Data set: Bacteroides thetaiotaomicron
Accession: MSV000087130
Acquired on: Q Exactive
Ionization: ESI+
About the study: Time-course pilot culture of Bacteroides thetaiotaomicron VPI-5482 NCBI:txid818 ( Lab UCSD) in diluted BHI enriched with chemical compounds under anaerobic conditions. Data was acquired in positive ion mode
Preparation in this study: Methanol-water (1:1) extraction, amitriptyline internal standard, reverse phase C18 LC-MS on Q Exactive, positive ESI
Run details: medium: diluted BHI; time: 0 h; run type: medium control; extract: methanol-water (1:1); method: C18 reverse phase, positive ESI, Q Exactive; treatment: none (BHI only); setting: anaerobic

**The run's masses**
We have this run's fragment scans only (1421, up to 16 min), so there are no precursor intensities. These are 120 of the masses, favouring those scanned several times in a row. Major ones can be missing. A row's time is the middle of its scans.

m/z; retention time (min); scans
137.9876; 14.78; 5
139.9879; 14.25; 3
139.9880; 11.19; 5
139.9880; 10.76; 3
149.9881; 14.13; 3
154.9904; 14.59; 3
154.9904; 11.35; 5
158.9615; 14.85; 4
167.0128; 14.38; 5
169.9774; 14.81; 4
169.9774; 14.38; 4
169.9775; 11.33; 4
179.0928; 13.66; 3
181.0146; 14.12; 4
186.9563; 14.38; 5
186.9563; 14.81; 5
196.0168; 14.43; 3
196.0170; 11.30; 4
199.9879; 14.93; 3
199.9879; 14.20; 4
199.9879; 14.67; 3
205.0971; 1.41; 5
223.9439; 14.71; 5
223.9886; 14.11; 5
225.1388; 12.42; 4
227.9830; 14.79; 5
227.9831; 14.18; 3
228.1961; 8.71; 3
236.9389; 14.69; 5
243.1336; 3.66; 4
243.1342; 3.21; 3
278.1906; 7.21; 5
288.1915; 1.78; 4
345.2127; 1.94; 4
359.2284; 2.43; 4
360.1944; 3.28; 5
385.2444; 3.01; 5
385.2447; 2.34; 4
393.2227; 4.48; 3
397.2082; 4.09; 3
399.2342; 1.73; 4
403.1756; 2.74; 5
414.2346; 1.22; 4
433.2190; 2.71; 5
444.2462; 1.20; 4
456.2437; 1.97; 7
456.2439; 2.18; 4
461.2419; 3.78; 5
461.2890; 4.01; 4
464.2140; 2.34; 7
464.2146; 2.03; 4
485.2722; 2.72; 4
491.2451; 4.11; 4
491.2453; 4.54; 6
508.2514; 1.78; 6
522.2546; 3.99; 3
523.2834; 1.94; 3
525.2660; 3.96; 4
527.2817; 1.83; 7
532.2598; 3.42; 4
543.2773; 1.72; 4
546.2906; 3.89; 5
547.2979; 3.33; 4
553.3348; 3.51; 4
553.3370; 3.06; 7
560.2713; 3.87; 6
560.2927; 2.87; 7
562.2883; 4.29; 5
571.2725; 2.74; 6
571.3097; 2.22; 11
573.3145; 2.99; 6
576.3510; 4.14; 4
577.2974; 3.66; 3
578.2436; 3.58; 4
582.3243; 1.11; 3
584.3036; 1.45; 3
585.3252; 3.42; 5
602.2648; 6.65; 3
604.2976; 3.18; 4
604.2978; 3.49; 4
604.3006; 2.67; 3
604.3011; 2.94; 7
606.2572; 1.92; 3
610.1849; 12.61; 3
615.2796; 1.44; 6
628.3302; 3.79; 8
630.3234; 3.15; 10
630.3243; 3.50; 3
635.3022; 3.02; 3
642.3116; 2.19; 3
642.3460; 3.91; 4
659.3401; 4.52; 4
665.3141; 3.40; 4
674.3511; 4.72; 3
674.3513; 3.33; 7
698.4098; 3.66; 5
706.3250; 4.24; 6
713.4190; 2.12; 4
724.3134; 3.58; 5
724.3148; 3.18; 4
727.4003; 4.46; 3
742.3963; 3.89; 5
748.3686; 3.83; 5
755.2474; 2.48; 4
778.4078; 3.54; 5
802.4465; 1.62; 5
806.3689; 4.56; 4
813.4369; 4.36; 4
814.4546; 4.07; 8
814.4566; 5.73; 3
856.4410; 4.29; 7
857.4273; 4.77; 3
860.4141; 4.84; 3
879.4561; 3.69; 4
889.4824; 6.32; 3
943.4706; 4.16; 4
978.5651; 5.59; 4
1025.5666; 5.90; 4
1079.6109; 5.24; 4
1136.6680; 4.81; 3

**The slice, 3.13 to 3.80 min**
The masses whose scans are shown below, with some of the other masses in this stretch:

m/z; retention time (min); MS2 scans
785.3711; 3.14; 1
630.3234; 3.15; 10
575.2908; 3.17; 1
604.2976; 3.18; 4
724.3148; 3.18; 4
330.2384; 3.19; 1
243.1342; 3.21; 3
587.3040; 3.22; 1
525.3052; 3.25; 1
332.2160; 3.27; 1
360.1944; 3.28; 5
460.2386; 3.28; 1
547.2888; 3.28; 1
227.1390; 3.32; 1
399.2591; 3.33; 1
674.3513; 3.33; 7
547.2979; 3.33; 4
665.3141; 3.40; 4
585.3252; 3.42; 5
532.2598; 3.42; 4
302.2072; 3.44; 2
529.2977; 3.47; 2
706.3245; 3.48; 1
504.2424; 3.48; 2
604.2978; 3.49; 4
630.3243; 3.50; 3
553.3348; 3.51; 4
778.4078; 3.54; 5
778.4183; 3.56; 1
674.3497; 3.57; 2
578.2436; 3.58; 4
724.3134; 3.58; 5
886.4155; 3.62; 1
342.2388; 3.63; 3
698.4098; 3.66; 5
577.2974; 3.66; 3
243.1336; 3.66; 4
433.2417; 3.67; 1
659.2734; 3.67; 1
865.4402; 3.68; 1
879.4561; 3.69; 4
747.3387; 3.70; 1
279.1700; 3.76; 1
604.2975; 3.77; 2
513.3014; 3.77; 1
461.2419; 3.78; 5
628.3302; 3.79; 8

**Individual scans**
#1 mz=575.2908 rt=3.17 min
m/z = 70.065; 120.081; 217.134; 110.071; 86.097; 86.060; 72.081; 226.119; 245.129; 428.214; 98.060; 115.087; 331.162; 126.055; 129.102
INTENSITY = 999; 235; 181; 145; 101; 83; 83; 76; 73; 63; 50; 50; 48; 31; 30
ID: Small ions: 120.081 C8H10N+, 110.071 C5H8N3+, 86.097 C5H12N+, 86.060 C4H8NO+, 72.081 C4H10N+, 70.065 C4H8N+.

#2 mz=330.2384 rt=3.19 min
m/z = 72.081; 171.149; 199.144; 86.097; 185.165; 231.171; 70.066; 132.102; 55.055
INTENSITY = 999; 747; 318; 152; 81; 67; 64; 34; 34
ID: Likely formula C16H31N3O4 ([M+H]+, ion C16H32N3O4+).
Fragment ions:
- 231.171 C11H23N2O3+ loss of C5H9NO
- 199.144 C10H19N2O2+
- 185.165 C10H21N2O+
- 171.149 C9H19N2O+
- 86.097 C5H12N+
- 72.081 C4H10N+
- 70.066 C4H8N+
Candidates for C16H31N3O4 [M+H]+, with the chance of each:
- Val-Val-Leu, CC(C)CC(NC(=O)C(NC(=O)C(N)C(C)C)C(C)C)C(=O)O (29%)
- Val-Val-Ile, CCC(C)C(NC(=O)C(NC(=O)C(N)C(C)C)C(C)C)C(=O)O (18%)
- something else (53%)

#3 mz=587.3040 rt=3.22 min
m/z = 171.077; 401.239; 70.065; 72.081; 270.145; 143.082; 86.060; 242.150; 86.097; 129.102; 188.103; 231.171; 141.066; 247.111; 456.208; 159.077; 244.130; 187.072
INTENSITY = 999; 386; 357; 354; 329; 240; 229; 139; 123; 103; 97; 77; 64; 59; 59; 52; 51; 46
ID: Tentative composition C25H43N6O10+.
Fragment ions:
- 456.208 C19H30N5O8+
- 270.145 C12H20N3O4+
- 247.111 C18H15O+
- 244.130 C10H18N3O4+
- 242.150 C11H20N3O3+
- 231.171 C11H23N2O3+
- 188.103 C7H14N3O3+
- 171.077 C7H11N2O3+
- 159.077 C6H11N2O3+
- 143.082 C6H11N2O2+
- 141.066 C6H9N2O2+
- 129.102 C6H13N2O+
- 86.097 C5H12N+
- 86.060 C4H8NO+
- 72.081 C4H10N+
- 70.065 C4H8N+

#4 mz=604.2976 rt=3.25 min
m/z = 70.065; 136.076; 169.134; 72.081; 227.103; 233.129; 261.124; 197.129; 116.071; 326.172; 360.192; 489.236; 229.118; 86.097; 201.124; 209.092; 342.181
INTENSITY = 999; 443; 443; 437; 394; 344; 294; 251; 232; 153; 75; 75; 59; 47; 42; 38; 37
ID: Likely beta-casochemotide-1, CC(C)C(NC(=O)C1CCCN1C(=O)C(N)Cc1ccc(O)cc1)C(=O)NC(CCC(=O)O)C(=O)N1CCCC1C(=O)O or a close isomer (C29H41N5O9, [M+H]+). Likely class: Polypeptides.
Fragment ions:
- 489.236 C24H33N4O7+
- 360.192 C19H26N3O4+
- 326.172 C15H24N3O5+
- 261.124 C14H17N2O3+
- 233.129 C13H17N2O2+
- 229.118 C10H17N2O4+
- 227.103 C10H15N2O4+
- 201.124 C9H17N2O3+
- 197.129 C10H17N2O2+
- 169.134 C9H17N2O+
- 136.076 C8H10NO+
- 116.071 C5H10NO2+
- 86.097 C5H12N+
- 72.081 C4H10N+
- 70.065 C4H8N+

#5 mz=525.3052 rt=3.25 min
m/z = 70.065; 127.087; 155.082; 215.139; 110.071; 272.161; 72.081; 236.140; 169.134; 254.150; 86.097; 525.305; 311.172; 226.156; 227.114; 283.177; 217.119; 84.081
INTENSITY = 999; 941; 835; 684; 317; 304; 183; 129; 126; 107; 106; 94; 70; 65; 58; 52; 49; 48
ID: Tentative composition C24H41N6O7+.
Fragment ions:
- 525.305 precursor
- 311.172 C14H23N4O4+
- 283.177 C13H23N4O3+
- 272.161 C12H22N3O4+
- 254.150 C12H20N3O3+
- 236.140 C12H18N3O2+
- 226.156 C11H20N3O2+
- 217.119 C9H17N2O4+
- 215.139 C10H19N2O3+
- 169.134 C9H17N2O+
- 155.082 C7H11N2O2+
- 127.087 C6H11N2O+
- 110.071 C5H8N3+
- 86.097 C5H12N+
- 84.081 C5H10N+
- 72.081 C4H10N+
- 70.065 C4H8N+

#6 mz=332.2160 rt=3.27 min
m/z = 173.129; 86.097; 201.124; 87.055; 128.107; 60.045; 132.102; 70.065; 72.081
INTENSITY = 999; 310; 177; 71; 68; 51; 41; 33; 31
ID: Small ions: 128.107 C7H14NO+, 87.055 C3H7N2O+, 86.097 C5H12N+, 60.045 C2H6NO+.

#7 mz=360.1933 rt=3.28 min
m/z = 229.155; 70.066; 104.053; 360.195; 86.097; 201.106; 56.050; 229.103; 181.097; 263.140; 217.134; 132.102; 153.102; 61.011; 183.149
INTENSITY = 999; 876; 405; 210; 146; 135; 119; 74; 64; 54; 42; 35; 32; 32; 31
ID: Likely formula C16H29N3O4S ([M+H]+, ion C16H30N3O4S+). Likely class: Carboxylic acids and derivatives.
Fragment ions:
- 360.195 precursor
- 263.140 C14H19N2O3+
- 229.155 C11H21N2O3+
- 217.134 C13H17N2O+
- 201.106 C9H17N2OS+
- 181.097 C9H13N2O2+
- 104.053 C4H10NS+
- 86.097 C5H12N+
- 70.066 C4H8N+
- 56.050 C3H6N+
Candidates for C16H29N3O4S [M+H]+, with the chance of each:
- Met-Pro-Leu, CSCCC(N)C(=O)N1CCCC1C(=O)NC(CC(C)C)C(=O)O (20%)
- Met-Pro-Ile, CCC(C)C(NC(=O)C1CCCN1C(=O)C(N)CCSC)C(=O)O (17%)
- something else (63%)

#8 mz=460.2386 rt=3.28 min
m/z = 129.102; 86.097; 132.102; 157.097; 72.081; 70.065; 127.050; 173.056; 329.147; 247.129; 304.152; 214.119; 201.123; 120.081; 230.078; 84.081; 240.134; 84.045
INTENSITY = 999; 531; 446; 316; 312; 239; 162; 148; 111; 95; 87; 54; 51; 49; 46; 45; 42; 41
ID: Likely formula C19H33N5O8 ([M+H]+, ion C19H34N5O8+).
Fragment ions:
- 329.147 C13H21N4O6+
- 247.129 C10H19N2O5+
- 240.134 C11H18N3O3+
- 230.078 C8H12N3O5+
- 214.119 C9H16N3O3+
- 201.123 C9H17N2O3+
- 173.056 C6H9N2O4+
- 157.097 C7H13N2O2+
- 132.102 C6H14NO2+
- 129.102 C6H13N2O+
- 127.050 C5H7N2O2+
- 120.081 C8H10N+
- 86.097 C5H12N+
- 84.081 C5H10N+
- 84.045 C4H6NO+
- 72.081 C4H10N+
- 70.065 C4H8N+
Candidates for C19H33N5O8 [M+H]+, with the chance of each:
- CC(C)CC(NC(=O)C(CC(=O)O)NC(=O)CNC(=O)C(NC(=O)CN)C(C)C)C(=O)O (in silico) (12%)
- something else (88%)

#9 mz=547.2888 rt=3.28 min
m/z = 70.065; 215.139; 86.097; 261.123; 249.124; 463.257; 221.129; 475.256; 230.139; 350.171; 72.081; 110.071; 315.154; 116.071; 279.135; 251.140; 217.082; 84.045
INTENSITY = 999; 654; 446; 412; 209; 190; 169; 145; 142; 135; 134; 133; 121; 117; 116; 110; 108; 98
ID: Tentative composition C24H40N6NaO7+. This ion alone may not settle the call.
Fragment ions:
- 475.256 C24H35N4O6+
- 463.257 C23H35N4O6+ loss of CH5N2NaO
- 261.123 C14H17N2O3+
- 221.129 C12H17N2O2+
- 215.139 C10H19N2O3+
- 116.071 C5H10NO2+
- 110.071 C5H8N3+
- 86.097 C5H12N+
- 84.045 C4H6NO+
- 72.081 C4H10N+
- 70.065 C4H8N+

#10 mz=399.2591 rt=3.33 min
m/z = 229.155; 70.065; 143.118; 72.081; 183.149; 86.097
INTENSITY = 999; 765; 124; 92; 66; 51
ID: Tentatively CCC(C)C(NC(=O)C1CCCN1C(=O)C(NC(=O)C(C)N)C(C)C)C(=O)O or a related isomer (C19H34N4O5, [M+H]+).
Fragment ions:
- 229.155 C11H21N2O3+
- 183.149 C10H19N2O+
- 143.118 C7H15N2O+
- 86.097 C5H12N+
- 72.081 C4H10N+
- 70.065 C4H8N+
Candidates for C19H34N4O5 [M+H]+, with the chance of each:
- CCC(C)C(NC(=O)C1CCCN1C(=O)C(NC(=O)C(C)N)C(C)C)C(=O)O (36%)
- CC(C)CC(NC(=O)C1CCCN1C(=O)C(NC(=O)C(C)N)C(C)C)C(=O)O (in silico) (3%)
- something else (61%)

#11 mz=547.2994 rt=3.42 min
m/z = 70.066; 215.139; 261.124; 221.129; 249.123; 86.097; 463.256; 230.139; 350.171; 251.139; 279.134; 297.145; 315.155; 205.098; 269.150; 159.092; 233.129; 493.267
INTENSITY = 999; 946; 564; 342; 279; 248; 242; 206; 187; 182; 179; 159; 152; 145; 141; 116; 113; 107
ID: Losses from the precursor: 3 H2O to 493.267. Small ions: 159.092 C10H11N2+, 86.097 C5H12N+, 70.066 C4H8N+.

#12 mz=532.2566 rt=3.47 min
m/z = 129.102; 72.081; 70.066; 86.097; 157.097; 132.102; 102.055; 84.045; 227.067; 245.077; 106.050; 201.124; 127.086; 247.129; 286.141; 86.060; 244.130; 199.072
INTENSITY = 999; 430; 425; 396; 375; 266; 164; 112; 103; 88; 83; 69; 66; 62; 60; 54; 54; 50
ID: Small ions: 157.097 C7H13N2O2+, 132.102 C6H14NO2+, 129.102 C6H13N2O+, 106.050 C3H8NO3+, 102.055 C4H8NO2+, 86.097 C5H12N+, 86.060 C4H8NO+, 84.045 C4H6NO+, 72.081 C4H10N+, 70.066 C4H8N+.

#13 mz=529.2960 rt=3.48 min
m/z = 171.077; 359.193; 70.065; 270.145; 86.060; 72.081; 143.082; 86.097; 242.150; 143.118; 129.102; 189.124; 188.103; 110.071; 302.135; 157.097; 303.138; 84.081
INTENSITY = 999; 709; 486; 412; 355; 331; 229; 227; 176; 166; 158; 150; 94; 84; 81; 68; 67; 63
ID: Likely formula C23H40N6O8 ([M+H]+, ion C23H41N6O8+). Likely class: Carboxylic acids and derivatives.
Fragment ions:
- 359.193 C15H27N4O6+
- 302.135 C12H20N3O6+
- 270.145 C12H20N3O4+
- 242.150 C11H20N3O3+
- 189.124 C8H17N2O3+
- 188.103 C7H14N3O3+
- 171.077 C7H11N2O3+
- 157.097 C7H13N2O2+
- 143.118 C7H15N2O+
- 143.082 C6H11N2O2+
- 129.102 C6H13N2O+
- 110.071 C5H8N3+
- 86.097 C5H12N+
- 86.060 C4H8NO+
- 84.081 C5H10N+
- 72.081 C4H10N+
- 70.065 C4H8N+

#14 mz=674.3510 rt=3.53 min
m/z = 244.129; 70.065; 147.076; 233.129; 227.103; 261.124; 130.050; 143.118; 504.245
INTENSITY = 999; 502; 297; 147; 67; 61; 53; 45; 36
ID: Tentatively CC(N)C(=O)NC(C(=O)N1CCCC1C(=O)NC(Cc1ccc(O)cc1)C(=O)N1CCCC1C(=O)NC(CCC(N)=O)C(=O)O)C(C)C or a related isomer (C32H47N7O9, [M+H]+). Likely class: Carboxylic acids and derivatives.
Fragment ions:
- 261.124 C14H17N2O3+
- 244.129 C10H18N3O4+
- 233.129 C13H17N2O2+
- 227.103 C10H15N2O4+
- 147.076 C5H11N2O3+
- 143.118 C7H15N2O+
- 130.050 C5H8NO3+
- 70.065 C4H8N+

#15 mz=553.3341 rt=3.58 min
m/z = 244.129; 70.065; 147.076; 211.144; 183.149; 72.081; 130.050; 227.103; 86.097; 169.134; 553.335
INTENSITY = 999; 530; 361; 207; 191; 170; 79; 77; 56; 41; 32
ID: Tentatively CC(C)CC(N)C(=O)N1CCCC1C(=O)NC(C(=O)N1CCCC1C(=O)NC(CCC(N)=O)C(=O)O)C(C)C or a related isomer (C26H44N6O7, [M+H]+).
Fragment ions:
- 553.335 precursor
- 244.129 C10H18N3O4+
- 227.103 C10H15N2O4+
- 211.144 C11H19N2O2+
- 183.149 C10H19N2O+
- 169.134 C9H17N2O+
- 147.076 C5H11N2O3+
- 130.050 C5H8NO3+
- 86.097 C5H12N+
- 72.081 C4H10N+
- 70.065 C4H8N+

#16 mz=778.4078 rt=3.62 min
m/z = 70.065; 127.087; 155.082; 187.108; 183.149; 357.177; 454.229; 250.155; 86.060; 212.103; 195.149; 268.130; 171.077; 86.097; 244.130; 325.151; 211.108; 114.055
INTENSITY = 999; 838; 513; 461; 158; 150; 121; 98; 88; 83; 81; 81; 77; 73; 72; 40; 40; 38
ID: Likely formula C35H55N9O11 ([M+H]+, ion C35H56N9O11+). Likely class: Polypeptides.
Fragment ions:
- 250.155 C13H20N3O2+
- 212.103 C9H14N3O3+
- 195.149 C11H19N2O+
- 187.108 C8H15N2O3+
- 183.149 C10H19N2O+
- 171.077 C7H11N2O3+
- 155.082 C7H11N2O2+
- 127.087 C6H11N2O+
- 86.097 C5H12N+
- 86.060 C4H8NO+
- 70.065 C4H8N+
Candidates for C35H55N9O11 [M+H]+, with the chance of each:
- CC(C)CC(NC(=O)C1CCCN1C(=O)CN)C(=O)NCC(=O)N1CCCC1C(=O)N1CC(O)CC1C(=O)NCC(=O)N1CCCC1C(=O)NC(C)C(=O)O (in silico) (11%)
- something else (89%)

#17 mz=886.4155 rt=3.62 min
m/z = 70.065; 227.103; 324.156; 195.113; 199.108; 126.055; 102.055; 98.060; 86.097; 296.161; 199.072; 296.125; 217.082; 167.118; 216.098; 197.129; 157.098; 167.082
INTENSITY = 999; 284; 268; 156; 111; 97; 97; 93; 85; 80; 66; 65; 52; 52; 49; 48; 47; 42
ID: Small ions: 126.055 C6H8NO2+, 102.055 C4H8NO2+, 98.060 C5H8NO+, 86.097 C5H12N+, 70.065 C4H8N+.

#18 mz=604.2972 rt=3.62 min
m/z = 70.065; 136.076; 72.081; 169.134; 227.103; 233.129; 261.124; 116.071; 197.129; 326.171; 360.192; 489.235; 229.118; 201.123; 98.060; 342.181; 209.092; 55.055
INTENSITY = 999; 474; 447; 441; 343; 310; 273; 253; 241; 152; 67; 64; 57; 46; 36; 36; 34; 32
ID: Likely beta-casochemotide-1, CC(C)C(NC(=O)C1CCCN1C(=O)C(N)Cc1ccc(O)cc1)C(=O)NC(CCC(=O)O)C(=O)N1CCCC1C(=O)O or a close isomer (C29H41N5O9, [M+H]+). Likely class: Polypeptides.
Fragment ions:
- 489.235 C24H33N4O7+
- 360.192 C19H26N3O4+
- 326.171 C15H24N3O5+
- 261.124 C14H17N2O3+
- 233.129 C13H17N2O2+
- 229.118 C10H17N2O4+
- 227.103 C10H15N2O4+
- 201.123 C9H17N2O3+
- 197.129 C10H17N2O2+
- 169.134 C9H17N2O+
- 136.076 C8H10NO+
- 116.071 C5H10NO2+
- 72.081 C4H10N+
- 70.065 C4H8N+

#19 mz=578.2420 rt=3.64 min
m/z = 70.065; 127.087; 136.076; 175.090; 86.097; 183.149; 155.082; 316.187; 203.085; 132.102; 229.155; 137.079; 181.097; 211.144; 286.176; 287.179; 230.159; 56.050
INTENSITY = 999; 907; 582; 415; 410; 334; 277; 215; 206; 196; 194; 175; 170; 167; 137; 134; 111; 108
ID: Small ions: 155.082 C7H11N2O2+, 136.076 C8H10NO+, 132.102 C6H14NO2+, 127.087 C6H11N2O+, 86.097 C5H12N+, 70.065 C4H8N+, 56.050 C3H6N+.

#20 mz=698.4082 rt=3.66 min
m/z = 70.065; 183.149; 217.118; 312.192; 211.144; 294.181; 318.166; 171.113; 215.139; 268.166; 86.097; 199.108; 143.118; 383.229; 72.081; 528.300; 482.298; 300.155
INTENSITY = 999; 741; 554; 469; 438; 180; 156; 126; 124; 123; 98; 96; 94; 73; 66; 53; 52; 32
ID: Likely formula C32H55N7O10 ([M+H]+, ion C32H56N7O10+).
Fragment ions:
- 294.181 C15H24N3O3+
- 268.166 C13H22N3O3+
- 217.118 C9H17N2O4+
- 215.139 C10H19N2O3+
- 211.144 C11H19N2O2+
- 199.108 C9H15N2O3+
- 183.149 C10H19N2O+
- 171.113 C8H15N2O2+
- 143.118 C7H15N2O+
- 86.097 C5H12N+
- 72.081 C4H10N+
- 70.065 C4H8N+

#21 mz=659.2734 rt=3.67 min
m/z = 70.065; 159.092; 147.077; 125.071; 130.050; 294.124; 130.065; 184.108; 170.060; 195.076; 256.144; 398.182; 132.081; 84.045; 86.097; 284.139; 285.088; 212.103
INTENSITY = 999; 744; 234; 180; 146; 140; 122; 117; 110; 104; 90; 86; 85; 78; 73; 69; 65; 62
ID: Tentative composition C27H43N6O11S+. This spectrum alone may not be enough to confirm it.
Fragment ions:
- 212.103 C9H14N3O3+
- 195.076 C9H11N2O3+
- 184.108 C8H14N3O2+
- 159.092 C10H11N2+
- 147.077 C5H11N2O3+
- 132.081 C9H10N+
- 130.065 C9H8N+
- 130.050 C5H8NO3+
- 125.071 C6H9N2O+
- 86.097 C5H12N+
- 84.045 C4H6NO+
- 70.065 C4H8N+

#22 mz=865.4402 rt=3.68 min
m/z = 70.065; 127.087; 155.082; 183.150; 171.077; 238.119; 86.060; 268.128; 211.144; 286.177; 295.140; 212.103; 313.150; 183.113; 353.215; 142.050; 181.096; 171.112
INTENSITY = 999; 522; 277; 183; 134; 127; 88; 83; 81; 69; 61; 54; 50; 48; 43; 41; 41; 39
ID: Small ions: 171.077 C7H11N2O3+, 127.087 C6H11N2O+, 86.060 C4H8NO+, 70.065 C4H8N+.

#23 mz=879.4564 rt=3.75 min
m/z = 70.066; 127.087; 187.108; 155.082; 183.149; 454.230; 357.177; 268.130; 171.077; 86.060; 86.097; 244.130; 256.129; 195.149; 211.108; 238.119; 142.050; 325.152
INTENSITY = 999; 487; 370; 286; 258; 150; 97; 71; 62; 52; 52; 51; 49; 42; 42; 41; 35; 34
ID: Tentative composition C39H63N10O13+.
Fragment ions:
- 256.129 C11H18N3O4+
- 238.119 C11H16N3O3+
- 211.108 C10H15N2O3+
- 195.149 C11H19N2O+
- 187.108 C8H15N2O3+
- 183.149 C10H19N2O+
- 171.077 C7H11N2O3+
- 155.082 C7H11N2O2+
- 127.087 C6H11N2O+
- 86.097 C5H12N+
- 86.060 C4H8NO+
- 70.066 C4H8N+

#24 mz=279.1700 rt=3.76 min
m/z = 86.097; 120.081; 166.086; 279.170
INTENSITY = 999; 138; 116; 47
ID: Tentatively H-Leu-Phe-OH, CC(C)CC(N)C(=O)NC(Cc1ccccc1)C(=O)O or a related isomer (C15H22N2O3, [M+H]+). Likely class: Carboxylic acids and derivatives.
Fragment ions:
- 279.170 precursor
- 166.086 C9H12NO2+
- 120.081 C8H10N+
- 86.097 C5H12N+

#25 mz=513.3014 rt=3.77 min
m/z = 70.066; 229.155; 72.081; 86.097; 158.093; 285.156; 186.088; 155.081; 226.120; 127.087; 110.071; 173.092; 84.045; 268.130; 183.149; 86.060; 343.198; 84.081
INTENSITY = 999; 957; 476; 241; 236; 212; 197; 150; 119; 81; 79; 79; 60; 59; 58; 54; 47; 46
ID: Tentative composition C23H41N6O7+.
Fragment ions:
- 343.198 C15H27N4O5+
- 285.156 C12H21N4O4+
- 268.130 C12H18N3O4+
- 229.155 C11H21N2O3+
- 226.120 C10H16N3O3+
- 186.088 C7H12N3O3+
- 183.149 C10H19N2O+
- 173.092 C7H13N2O3+
- 158.093 C6H12N3O2+
- 155.081 C7H11N2O2+
- 127.087 C6H11N2O+
- 110.071 C5H8N3+
- 86.097 C5H12N+
- 86.060 C4H8NO+
- 84.081 C5H10N+
- 84.045 C4H6NO+
- 72.081 C4H10N+
- 70.066 C4H8N+

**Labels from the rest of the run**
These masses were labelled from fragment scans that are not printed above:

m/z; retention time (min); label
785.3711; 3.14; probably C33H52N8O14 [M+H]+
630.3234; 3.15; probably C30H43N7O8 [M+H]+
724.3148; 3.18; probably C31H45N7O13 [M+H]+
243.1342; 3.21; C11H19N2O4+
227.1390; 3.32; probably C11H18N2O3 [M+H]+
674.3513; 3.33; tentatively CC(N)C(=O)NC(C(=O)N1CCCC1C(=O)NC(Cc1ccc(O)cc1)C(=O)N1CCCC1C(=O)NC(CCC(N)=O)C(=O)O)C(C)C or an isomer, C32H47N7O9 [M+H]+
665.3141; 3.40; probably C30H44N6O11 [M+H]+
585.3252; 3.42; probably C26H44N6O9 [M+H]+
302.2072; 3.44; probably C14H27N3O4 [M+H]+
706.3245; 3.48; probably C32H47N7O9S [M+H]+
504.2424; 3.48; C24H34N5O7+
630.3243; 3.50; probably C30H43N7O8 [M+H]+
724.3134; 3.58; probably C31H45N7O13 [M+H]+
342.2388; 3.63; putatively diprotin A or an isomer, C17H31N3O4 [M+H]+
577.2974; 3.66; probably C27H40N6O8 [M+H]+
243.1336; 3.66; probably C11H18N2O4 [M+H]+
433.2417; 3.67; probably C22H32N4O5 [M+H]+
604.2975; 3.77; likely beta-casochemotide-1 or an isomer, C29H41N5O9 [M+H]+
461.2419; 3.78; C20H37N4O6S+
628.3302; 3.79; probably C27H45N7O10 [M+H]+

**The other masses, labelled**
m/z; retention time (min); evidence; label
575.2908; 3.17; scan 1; unknown
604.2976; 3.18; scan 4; likely beta-casochemotide-1 or an isomer, C29H41N5O9 [M+H]+
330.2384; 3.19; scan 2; probably C16H31N3O4 [M+H]+
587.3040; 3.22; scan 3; tentatively C25H43N6O10+
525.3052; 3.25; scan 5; tentatively C24H41N6O7+
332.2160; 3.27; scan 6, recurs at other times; unknown (perhaps background, or a peak's tail)
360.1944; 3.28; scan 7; probably C16H29N3O4S [M+H]+
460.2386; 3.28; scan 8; probably C19H33N5O8 [M+H]+
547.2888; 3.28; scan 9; tentatively C24H40N6NaO7+
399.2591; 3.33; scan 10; tentatively CCC(C)C(NC(=O)C1CCCN1C(=O)C(NC(=O)C(C)N)C(C)C)C(=O)O or an isomer, C19H34N4O5 [M+H]+
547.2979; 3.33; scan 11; unknown
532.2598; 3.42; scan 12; unknown
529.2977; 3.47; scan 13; probably C23H40N6O8 [M+H]+
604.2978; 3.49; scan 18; likely beta-casochemotide-1 or an isomer, C29H41N5O9 [M+H]+
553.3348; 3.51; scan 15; tentatively CC(C)CC(N)C(=O)N1CCCC1C(=O)NC(C(=O)N1CCCC1C(=O)NC(CCC(N)=O)C(=O)O)C(C)C or an isomer, C26H44N6O7 [M+H]+
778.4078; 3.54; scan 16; probably C35H55N9O11 [M+H]+
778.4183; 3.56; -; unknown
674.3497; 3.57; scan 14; tentatively CC(N)C(=O)NC(C(=O)N1CCCC1C(=O)NC(Cc1ccc(O)cc1)C(=O)N1CCCC1C(=O)NC(CCC(N)=O)C(=O)O)C(C)C or an isomer, C32H47N7O9 [M+H]+
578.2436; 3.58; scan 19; unknown
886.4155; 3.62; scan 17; unknown
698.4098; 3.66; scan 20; probably C32H55N7O10 [M+H]+
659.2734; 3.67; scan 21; tentatively C27H43N6O11S+
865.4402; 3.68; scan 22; unknown
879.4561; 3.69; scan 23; tentatively C39H63N10O13+
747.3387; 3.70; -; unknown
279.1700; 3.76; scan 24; tentatively H-Leu-Phe-OH or an isomer, C15H22N2O3 [M+H]+
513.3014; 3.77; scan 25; tentatively C23H41N6O7+